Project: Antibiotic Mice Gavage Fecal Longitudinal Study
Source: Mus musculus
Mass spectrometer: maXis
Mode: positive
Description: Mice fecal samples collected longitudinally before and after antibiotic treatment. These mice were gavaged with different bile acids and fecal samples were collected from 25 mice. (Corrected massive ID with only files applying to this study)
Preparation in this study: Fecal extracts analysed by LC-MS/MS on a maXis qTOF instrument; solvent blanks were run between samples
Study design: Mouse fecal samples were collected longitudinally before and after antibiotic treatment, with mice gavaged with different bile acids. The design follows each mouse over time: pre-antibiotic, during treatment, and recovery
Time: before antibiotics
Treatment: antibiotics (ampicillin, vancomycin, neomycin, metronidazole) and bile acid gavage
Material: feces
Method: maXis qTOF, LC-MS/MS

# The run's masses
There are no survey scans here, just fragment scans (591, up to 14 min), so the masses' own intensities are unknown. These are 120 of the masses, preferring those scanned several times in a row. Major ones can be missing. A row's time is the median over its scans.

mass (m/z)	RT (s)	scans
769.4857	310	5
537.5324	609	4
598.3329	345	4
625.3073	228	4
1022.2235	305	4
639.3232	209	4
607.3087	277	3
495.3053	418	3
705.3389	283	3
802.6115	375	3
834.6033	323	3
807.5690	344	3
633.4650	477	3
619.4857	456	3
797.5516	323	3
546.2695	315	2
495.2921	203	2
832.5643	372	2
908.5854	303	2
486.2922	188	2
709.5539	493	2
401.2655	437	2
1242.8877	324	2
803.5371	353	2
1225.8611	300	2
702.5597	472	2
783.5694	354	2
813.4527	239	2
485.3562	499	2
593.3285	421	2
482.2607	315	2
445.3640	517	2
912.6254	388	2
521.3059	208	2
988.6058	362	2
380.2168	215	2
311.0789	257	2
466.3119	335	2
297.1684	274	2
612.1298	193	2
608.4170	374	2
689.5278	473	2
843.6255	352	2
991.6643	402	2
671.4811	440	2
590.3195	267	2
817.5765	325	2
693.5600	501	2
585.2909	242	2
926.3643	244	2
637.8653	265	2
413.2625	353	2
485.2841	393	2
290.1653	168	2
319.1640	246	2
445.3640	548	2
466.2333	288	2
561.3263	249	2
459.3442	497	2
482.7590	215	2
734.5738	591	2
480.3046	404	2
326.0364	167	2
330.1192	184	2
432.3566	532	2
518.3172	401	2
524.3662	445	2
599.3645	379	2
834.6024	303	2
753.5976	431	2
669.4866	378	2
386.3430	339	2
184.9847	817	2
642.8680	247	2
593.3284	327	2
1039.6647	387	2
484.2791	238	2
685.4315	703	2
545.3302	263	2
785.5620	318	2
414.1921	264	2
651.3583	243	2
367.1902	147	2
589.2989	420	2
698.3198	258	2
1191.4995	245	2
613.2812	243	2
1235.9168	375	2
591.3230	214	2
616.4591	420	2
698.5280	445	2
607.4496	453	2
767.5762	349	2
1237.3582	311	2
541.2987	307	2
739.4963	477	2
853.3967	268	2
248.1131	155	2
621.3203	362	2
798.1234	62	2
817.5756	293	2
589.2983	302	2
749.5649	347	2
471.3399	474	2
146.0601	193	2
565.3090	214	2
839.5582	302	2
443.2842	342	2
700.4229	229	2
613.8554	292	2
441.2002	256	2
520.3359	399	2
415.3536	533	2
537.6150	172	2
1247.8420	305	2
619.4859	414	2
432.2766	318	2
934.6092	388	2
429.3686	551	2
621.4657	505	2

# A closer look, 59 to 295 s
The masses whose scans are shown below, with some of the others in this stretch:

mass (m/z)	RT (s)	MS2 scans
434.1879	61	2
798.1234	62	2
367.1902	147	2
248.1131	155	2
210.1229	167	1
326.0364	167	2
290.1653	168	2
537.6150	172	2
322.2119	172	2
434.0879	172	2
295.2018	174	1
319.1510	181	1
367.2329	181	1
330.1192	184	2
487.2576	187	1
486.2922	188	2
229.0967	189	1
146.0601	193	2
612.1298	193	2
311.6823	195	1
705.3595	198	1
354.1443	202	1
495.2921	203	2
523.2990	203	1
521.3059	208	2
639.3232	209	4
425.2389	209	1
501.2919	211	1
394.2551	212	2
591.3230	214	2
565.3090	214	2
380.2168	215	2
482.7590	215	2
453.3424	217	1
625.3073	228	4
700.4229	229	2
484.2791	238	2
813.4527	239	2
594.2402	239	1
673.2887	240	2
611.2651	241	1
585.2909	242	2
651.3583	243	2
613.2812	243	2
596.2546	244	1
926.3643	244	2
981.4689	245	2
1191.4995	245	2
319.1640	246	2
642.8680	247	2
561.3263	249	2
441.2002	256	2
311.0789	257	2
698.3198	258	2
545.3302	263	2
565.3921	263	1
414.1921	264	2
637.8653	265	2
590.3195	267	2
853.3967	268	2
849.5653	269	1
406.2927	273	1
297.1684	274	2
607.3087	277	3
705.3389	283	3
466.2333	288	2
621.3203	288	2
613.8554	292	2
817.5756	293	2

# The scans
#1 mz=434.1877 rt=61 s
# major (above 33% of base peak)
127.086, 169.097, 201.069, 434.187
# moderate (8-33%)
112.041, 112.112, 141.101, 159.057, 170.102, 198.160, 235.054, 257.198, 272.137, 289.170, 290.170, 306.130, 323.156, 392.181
Likely formula C17H31N5O4S2 ([M+H]+, ion C17H32N5O4S2+). (p = 0.80).
Peak assignments: 112.112 = C7H14N+; 127.086 = C6H11N2O+; 159.057 = C6H11N2OS+; 169.097 = C8H13N2O2+; 198.160 = C10H20N3O+; 235.054 = C11H11N2O2S+; 257.198 = C12H25N4O2+ (loss of C5H7NO2S2); 289.170 = C12H25N4O2S+ (loss of C5H7NO2S); 392.181 = C15H30N5O3S2+ (loss of C2H2O); 434.187 = precursor

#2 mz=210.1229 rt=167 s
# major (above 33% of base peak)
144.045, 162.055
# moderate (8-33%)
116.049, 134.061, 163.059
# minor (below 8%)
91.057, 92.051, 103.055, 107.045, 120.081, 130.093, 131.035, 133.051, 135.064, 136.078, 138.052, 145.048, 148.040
By mass alone: 120.081 C8H10N+. Formula candidates: C10H16N3O2+ 0.12.

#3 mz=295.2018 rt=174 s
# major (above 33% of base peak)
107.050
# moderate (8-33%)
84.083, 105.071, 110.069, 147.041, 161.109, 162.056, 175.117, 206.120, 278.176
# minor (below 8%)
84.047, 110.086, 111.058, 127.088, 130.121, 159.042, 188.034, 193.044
Losses from the precursor: NH3 to 278.176. Formula candidates: C16H27N2O3+ 0.55. If right, neutral C16H26N2O3, [M+H]+. If C16H27N2O3+: assigned ions: 278.176 C16H24NO3+, 162.056 C9H8NO2+, 130.121 C7H16NO+, 127.088 C6H11N2O+, 107.050 C7H7O+, 105.071 C8H9+.

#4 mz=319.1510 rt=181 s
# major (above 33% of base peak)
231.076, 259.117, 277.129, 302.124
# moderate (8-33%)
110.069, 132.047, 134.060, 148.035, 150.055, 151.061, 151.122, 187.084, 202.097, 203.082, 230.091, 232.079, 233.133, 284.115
Losses from the precursor: H2O + NH3 to 284.115.

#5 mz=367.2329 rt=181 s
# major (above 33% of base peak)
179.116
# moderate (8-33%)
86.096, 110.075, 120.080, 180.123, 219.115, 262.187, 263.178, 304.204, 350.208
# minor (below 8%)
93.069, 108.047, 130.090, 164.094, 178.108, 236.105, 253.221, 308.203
Losses from the precursor: NH3 to 350.208. By mass alone: 86.096 C5H12N+. Formula candidates: C18H31N4O4+ 0.21.

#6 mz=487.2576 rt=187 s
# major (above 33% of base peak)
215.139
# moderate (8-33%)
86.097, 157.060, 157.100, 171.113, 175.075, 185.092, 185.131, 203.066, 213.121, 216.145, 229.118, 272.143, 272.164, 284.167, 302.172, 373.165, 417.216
By mass alone: 86.097 C5H12N+.

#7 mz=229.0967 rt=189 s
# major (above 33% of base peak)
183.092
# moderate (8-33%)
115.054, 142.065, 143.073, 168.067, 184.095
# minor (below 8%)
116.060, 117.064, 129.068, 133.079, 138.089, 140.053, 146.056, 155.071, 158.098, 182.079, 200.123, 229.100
Likely formula C13H12N2O2 ([M+H]+, ion C13H13N2O2+). (p = 0.89).
Possible structures for C13H12N2O2 [M+H]+ (probability): 0.15 CC1=NC(C(=O)O)Cc2c1[nH]c1ccccc21; 0.03 2-(4,9-dihydro-3H-pyrido[3,4-b]indol-1-yl)acetic acid, O=C(O)CC1=NCCc2c1[nH]c1ccccc21; 0.82 none of these
Peak assignments: 115.054 = C9H7+ (loss of C4H6N2O2); 142.065 = C10H8N+ (loss of C3H5NO2); 158.098 = C11H12N+ (loss of C2HNO2); 183.092 = C12H11N2+ (loss of CH2O2)

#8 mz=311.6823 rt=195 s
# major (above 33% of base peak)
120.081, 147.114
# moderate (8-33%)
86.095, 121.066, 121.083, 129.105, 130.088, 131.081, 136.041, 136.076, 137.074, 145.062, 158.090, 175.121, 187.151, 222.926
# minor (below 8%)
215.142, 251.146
By mass alone: 86.095 C5H12N+.

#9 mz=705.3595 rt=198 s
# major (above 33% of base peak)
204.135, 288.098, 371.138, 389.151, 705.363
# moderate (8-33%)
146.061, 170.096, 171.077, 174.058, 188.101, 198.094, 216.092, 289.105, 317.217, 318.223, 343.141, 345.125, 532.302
No confident match or formula.

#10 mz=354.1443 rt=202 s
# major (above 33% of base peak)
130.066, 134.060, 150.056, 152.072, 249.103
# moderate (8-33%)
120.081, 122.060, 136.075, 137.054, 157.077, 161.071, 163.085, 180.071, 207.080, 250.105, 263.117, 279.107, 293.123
Likely formula C19H19N3O4 ([M+H]+, ion C19H20N3O4+). (p = 0.81).
Possible structures for C19H19N3O4 [M+H]+ (probability): 0.46 Cc1ncc(CO)c(C2NC(C(=O)O)Cc3c2[nH]c2ccccc32)c1O; 0.09 Cc1ncc(CO)c(C=NC(Cc2c[nH]c3ccccc23)C(=O)O)c1O; 0.03 O=C(O)C1=CC(=CC=NC(Cc2c[nH]c3ccccc23)C(=O)O)CCN1; 0.42 none of these
Peak assignments: 120.081 = C8H10N+; 122.060 = C7H8NO+; 130.066 = C9H8N+; 134.060 = C8H8NO+; 136.075 = C8H10NO+; 137.054 = C3H9N2O4+; 150.056 = C8H8NO2+; 157.077 = C10H9N2+ (loss of C9H11NO4); 161.071 = C9H9N2O+ (loss of C10H11NO3); 163.085 = C9H11N2O+ (loss of C10H9NO3); 207.080 = C15H11O+ (loss of C4H9N3O3); 249.103 = C16H13N2O+ (loss of C3H7NO3); 263.117 = C17H15N2O+ (loss of C2H5NO3)

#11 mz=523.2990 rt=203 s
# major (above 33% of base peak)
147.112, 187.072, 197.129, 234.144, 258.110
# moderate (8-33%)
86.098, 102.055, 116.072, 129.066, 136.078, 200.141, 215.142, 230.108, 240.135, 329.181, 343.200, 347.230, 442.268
By mass alone: 116.072 C5H10NO2+, 102.055 C4H8NO2+.

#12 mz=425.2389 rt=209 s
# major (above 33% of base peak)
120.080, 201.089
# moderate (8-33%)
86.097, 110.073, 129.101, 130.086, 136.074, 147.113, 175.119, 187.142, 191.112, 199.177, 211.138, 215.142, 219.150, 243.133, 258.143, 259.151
By mass alone: 86.097 C5H12N+.

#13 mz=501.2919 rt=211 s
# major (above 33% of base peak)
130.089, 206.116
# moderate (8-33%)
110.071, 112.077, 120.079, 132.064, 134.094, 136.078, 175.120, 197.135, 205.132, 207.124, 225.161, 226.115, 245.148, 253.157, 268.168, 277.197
By mass alone: 132.064 C5H10NO3+.

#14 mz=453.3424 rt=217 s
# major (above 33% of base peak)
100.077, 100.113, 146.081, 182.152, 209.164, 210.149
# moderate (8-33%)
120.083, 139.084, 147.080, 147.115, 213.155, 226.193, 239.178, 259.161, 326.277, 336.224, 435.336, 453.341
Losses from the precursor: H2O to 435.336. By mass alone: 146.081 C6H12NO3+, 100.113 C6H14N+, 100.077 C5H10NO+.

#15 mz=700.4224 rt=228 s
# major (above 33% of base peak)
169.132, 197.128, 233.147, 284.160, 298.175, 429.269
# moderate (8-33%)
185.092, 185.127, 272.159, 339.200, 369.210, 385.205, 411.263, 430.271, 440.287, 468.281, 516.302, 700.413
Ion formula probably C32H58N7O10+. (p = 0.59).
Peak assignments: 185.092 = C8H13N2O3+; 197.128 = C10H17N2O2+; 411.263 = C20H35N4O5+

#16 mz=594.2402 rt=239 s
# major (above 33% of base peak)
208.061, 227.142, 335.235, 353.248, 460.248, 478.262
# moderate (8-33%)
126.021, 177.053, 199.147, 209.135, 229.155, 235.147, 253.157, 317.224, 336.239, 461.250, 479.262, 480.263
Likely formula C26H43NO10S2 ([M+H]+, ion C26H44NO10S2+). (p = 0.84). Likely class: Steroids and steroid derivatives.
Possible structures for C26H43NO10S2 [M+H]+ (probability): 0.04 CC(CCC(=O)NCCS(=O)(=O)O)C1CCC2C3C(=O)CC4CC(OS(=O)(=O)O)CCC4(C)C3CC(O)C12C (in silico); 0.03 CC(CCC(=O)NCCS(=O)(=O)O)C1CCC2C3C(OS(=O)(=O)O)CC4CC(=O)CCC4(C)C3CC(O)C12C (in silico); 0.03 CC(CCC(=O)NCCS(=O)(=O)O)C1CCC2C3C(O)CC4CC(=O)CCC4(C)C3CC(OS(=O)(=O)O)C12C (in silico); 0.90 none of these
Peak assignments: 126.021 = C2H8NO3S+; 177.053 = C10H9O3+; 199.147 = C15H19+; 208.061 = C10H10NO4+; 209.135 = C13H21S+; 227.142 = C16H19O+; 235.147 = C18H19+; 253.157 = C18H21O+; 317.224 = C24H29+; 335.235 = C24H31O+

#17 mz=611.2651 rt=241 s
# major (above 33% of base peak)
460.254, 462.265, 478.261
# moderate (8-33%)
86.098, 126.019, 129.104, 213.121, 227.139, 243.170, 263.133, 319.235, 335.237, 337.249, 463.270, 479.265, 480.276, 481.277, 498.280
Comes out with scan 16, and together they fit one molecule, C26H43NO10S2, as [M+H]+ there and [M+NH4]+ here. The ion is then C26H47N2O10S2+.
Peak assignments: 86.098 = C5H12N+; 126.019 = C5H4NO3+; 227.139 = C11H19N2O3+; 243.170 = C12H23N2O3+; 263.133 = C12H23O4S+

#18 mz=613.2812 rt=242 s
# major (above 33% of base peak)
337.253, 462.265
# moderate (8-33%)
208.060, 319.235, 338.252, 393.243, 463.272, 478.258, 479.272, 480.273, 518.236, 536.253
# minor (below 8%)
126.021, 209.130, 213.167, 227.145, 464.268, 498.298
Tentatively 3-Sulfocholyltaurine, CC(CCC(=O)NCCS(=O)(=O)O)C1CCC2C3C(O)CC4CC(OS(=O)(=O)O)CCC4(C)C3CC(O)C12C or a related isomer (C26H45NO10S2, [M+NH4]+). (p = 0.52). Likely class: Steroids and steroid derivatives.
Possible structures for C26H45NO10S2 [M+NH4]+ (probability): 0.27 3-Sulfocholyltaurine, CC(CCC(=O)NCCS(=O)(=O)O)C1CCC2C3C(O)CC4CC(OS(=O)(=O)O)CCC4(C)C3CC(O)C12C; 0.14 CC(CCC(=O)NCCS(=O)(=O)O)C1CCC2C3C(OS(=O)(=O)O)CC4CC(O)CCC4(C)C3CC(O)C12C; 0.03 CC(CCC(=O)NCCS(=O)(=O)O)C1CCC2C3C(O)CC4CC(O)CCC4(C)C3CC(OS(=O)(=O)O)C12C (in silico); 0.56 none of these
Peak assignments: 126.021 = C2H8NO3S+; 208.060 = C10H10NO4+; 213.167 = C13H25S+; 227.145 = C13H23OS+; 463.272 = C23H43O7S+ (loss of C3H6N2O3S); 479.272 = C25H39N2O7+

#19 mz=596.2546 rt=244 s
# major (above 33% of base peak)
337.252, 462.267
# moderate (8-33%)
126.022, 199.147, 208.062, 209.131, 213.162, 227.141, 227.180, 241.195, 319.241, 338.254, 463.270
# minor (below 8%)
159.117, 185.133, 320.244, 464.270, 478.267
Elutes with scan 18, and the two masses fit one molecule, C26H45NO10S2, as [M+NH4]+ there and [M+H]+ here. Tentatively 3-Sulfocholyltaurine, CC(CCC(=O)NCCS(=O)(=O)O)C1CCC2C3C(O)CC4CC(OS(=O)(=O)O)CCC4(C)C3CC(O)C12C or a related isomer (C26H45NO10S2, [M+H]+). (p = 0.52). Likely class: Steroids and steroid derivatives.
Possible structures for C26H45NO10S2 [M+H]+ (probability): 0.40 3-Sulfocholyltaurine, CC(CCC(=O)NCCS(=O)(=O)O)C1CCC2C3C(O)CC4CC(OS(=O)(=O)O)CCC4(C)C3CC(O)C12C; 0.13 CC(CCC(=O)NCCS(=O)(=O)O)C1CCC2C3C(OS(=O)(=O)O)CC4CC(O)CCC4(C)C3CC(O)C12C; 0.06 CC(CCC(=O)NCCS(=O)(=O)O)C1CCC2C3C(OS(=O)(=O)O)C(O)C4CC(O)CCC4(C)C3CCC12C; 0.41 none of these
Peak assignments: 126.022 = C2H8NO3S+; 159.117 = C12H15+; 185.133 = C14H17+; 199.147 = C15H19+; 208.062 = C7H14NO4S+; 209.131 = C16H17+; 213.162 = C16H21+; 227.141 = C16H19O+; 227.180 = C17H23+; 241.195 = C18H25+; 319.241 = C24H31+; 337.252 = C24H33O+

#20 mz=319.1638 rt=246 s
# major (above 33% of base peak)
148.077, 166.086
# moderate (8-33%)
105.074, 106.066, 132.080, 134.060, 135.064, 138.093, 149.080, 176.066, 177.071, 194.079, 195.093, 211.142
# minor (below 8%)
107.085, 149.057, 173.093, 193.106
Likely formula C17H22N2O4 ([M+H]+, ion C17H23N2O4+). (p = 0.80).
Peak assignments: 106.066 = C7H8N+; 107.085 = C8H11+; 132.080 = C9H10N+ (loss of C8H13NO4); 134.060 = C8H8NO+ (loss of C9H15NO3); 135.064 = C5H11O4+ (loss of C12H12N2); 148.077 = C9H10NO+ (loss of C8H13NO3); 149.057 = C4H9N2O4+ (loss of C13H14); 166.086 = C9H12NO2+ (loss of C8H11NO2); 173.093 = C7H13N2O3+ (loss of C10H10O); 177.071 = C14H9+; 194.079 = C10H12NO3+ (loss of C7H11NO); 211.142 = C11H19N2O2+ (loss of C6H4O2)

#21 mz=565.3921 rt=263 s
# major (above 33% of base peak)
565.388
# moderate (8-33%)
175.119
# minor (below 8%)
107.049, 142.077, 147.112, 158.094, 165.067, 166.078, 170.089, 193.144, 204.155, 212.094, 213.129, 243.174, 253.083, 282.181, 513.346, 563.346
Unassigned.

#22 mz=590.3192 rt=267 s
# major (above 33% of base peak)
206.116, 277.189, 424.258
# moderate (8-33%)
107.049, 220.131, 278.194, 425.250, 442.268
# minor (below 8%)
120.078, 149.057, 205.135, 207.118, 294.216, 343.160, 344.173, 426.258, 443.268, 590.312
Ion formula probably C34H44N3O6+. (p = 0.57).
Possible structures for C34H43N3O6 [M+H]+ (probability): 0.14 O=C(CCc1ccc(O)cc1)NCCCCN(CCCNC(=O)CCc1ccc(O)cc1)C(=O)CCc1ccc(O)cc1 (in silico); 0.86 none of these
Peak assignments: 107.049 = C7H7O+; 120.078 = C3H10N3O2+; 149.057 = C4H9N2O4+; 206.116 = C12H16NO2+; 220.131 = C13H18NO2+; 277.189 = C16H25N2O2+; 424.258 = C25H34N3O3+ (loss of C9H10O3); 442.268 = C25H36N3O4+ (loss of C9H8O2); 443.268 = C29H35N2O2+ (loss of C5H9NO4)

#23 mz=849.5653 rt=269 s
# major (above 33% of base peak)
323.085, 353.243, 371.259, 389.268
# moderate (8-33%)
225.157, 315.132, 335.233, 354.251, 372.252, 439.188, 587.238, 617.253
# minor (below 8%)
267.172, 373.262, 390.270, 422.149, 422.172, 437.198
Ion formula probably C48H81O12+. (p = 0.86).
Peak assignments: 267.172 = C19H23O+; 335.233 = C24H31O+; 371.259 = C24H35O3+; 389.268 = C24H37O4+; 439.188 = C29H27O4+

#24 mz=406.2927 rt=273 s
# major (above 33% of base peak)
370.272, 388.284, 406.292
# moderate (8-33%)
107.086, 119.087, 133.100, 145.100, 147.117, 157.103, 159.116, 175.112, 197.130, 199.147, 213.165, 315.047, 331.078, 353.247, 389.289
Ion formula probably C24H40NO4+. (p = 0.88).
Peak assignments: 107.086 = C8H11+; 119.087 = C9H11+; 133.100 = C10H13+; 145.100 = C11H13+; 147.117 = C11H15+; 157.103 = C12H13+; 159.116 = C12H15+; 175.112 = C12H15O+; 197.130 = C15H17+; 199.147 = C15H19+; 213.165 = C16H21+ (loss of C8H19NO4); 353.247 = C24H33O2+ (loss of 2 H2O + NH3); 370.272 = C24H36NO2+ (loss of 2 H2O); 388.284 = C24H38NO3+ (loss of H2O); 406.292 = precursor

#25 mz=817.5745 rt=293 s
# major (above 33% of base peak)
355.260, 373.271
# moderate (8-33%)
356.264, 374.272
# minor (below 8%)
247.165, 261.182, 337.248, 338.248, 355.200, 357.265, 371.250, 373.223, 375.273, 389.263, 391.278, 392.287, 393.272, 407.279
Ion formula probably C48H81O10+. (p = 0.72).
Peak assignments: 355.260 = C24H35O2+; 373.223 = C19H33O7+; 373.271 = C24H37O3+

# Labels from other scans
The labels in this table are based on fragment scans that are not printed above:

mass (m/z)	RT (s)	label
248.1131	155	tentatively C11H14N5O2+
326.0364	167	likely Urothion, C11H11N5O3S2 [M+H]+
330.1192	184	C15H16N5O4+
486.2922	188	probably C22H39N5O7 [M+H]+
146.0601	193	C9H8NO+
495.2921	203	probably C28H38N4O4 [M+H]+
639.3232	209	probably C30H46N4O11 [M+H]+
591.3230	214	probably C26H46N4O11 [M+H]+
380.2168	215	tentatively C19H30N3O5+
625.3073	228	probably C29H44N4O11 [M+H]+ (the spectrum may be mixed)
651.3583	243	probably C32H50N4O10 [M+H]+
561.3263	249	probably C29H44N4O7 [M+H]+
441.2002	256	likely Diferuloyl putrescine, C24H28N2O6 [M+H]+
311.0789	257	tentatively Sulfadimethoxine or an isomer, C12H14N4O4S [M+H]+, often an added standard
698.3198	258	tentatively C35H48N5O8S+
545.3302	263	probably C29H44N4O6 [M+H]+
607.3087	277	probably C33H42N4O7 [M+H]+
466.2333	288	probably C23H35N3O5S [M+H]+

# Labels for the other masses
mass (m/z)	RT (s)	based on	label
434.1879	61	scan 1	probably C17H31N5O4S2 [M+H]+
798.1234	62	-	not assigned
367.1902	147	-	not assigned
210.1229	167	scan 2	not assigned
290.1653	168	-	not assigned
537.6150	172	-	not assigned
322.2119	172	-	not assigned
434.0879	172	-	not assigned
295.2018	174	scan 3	not assigned
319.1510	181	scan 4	not assigned
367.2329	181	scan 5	not assigned
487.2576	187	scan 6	not assigned
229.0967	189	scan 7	probably C13H12N2O2 [M+H]+
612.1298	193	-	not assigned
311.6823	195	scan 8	not assigned
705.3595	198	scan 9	not assigned
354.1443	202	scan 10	probably C19H19N3O4 [M+H]+
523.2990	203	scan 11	not assigned
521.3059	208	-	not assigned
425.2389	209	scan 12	not assigned
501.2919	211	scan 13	not assigned
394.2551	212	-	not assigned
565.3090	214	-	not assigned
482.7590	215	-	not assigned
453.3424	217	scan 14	not assigned
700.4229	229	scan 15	tentatively C32H58N7O10+
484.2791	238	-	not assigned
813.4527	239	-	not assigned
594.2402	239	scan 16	probably C26H43NO10S2 [M+H]+
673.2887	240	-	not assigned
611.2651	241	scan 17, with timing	probably [M+NH4]+ of the molecule that gives 594.2402 (C26H43NO10S2)
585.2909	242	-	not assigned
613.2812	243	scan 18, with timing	probably [M+NH4]+ of the molecule that gives 596.2546 (tentatively 3-Sulfocholyltaurine or an isomer)
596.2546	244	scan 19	tentatively 3-Sulfocholyltaurine or an isomer, C26H45NO10S2 [M+H]+
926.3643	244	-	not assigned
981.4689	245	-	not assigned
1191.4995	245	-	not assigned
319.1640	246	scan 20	probably C17H22N2O4 [M+H]+
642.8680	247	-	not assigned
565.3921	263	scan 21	not assigned
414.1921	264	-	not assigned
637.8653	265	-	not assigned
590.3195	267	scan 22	tentatively C34H44N3O6+
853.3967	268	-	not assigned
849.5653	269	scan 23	tentatively C48H81O12+
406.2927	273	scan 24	tentatively C24H40NO4+
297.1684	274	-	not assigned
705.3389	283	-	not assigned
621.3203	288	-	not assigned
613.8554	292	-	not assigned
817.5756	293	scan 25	tentatively C48H81O10+

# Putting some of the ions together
- At 239 s, 2 masses probably come from one molecule, C26H43NO10S2: 594.2402 [M+H]+ and 611.2651 [M+NH4]+.
- At 244 s, 2 masses probably come from one molecule, tentatively 3-Sulfocholyltaurine or an isomer (C26H45NO10S2): 596.2546 [M+H]+ and 613.2812 [M+NH4]+.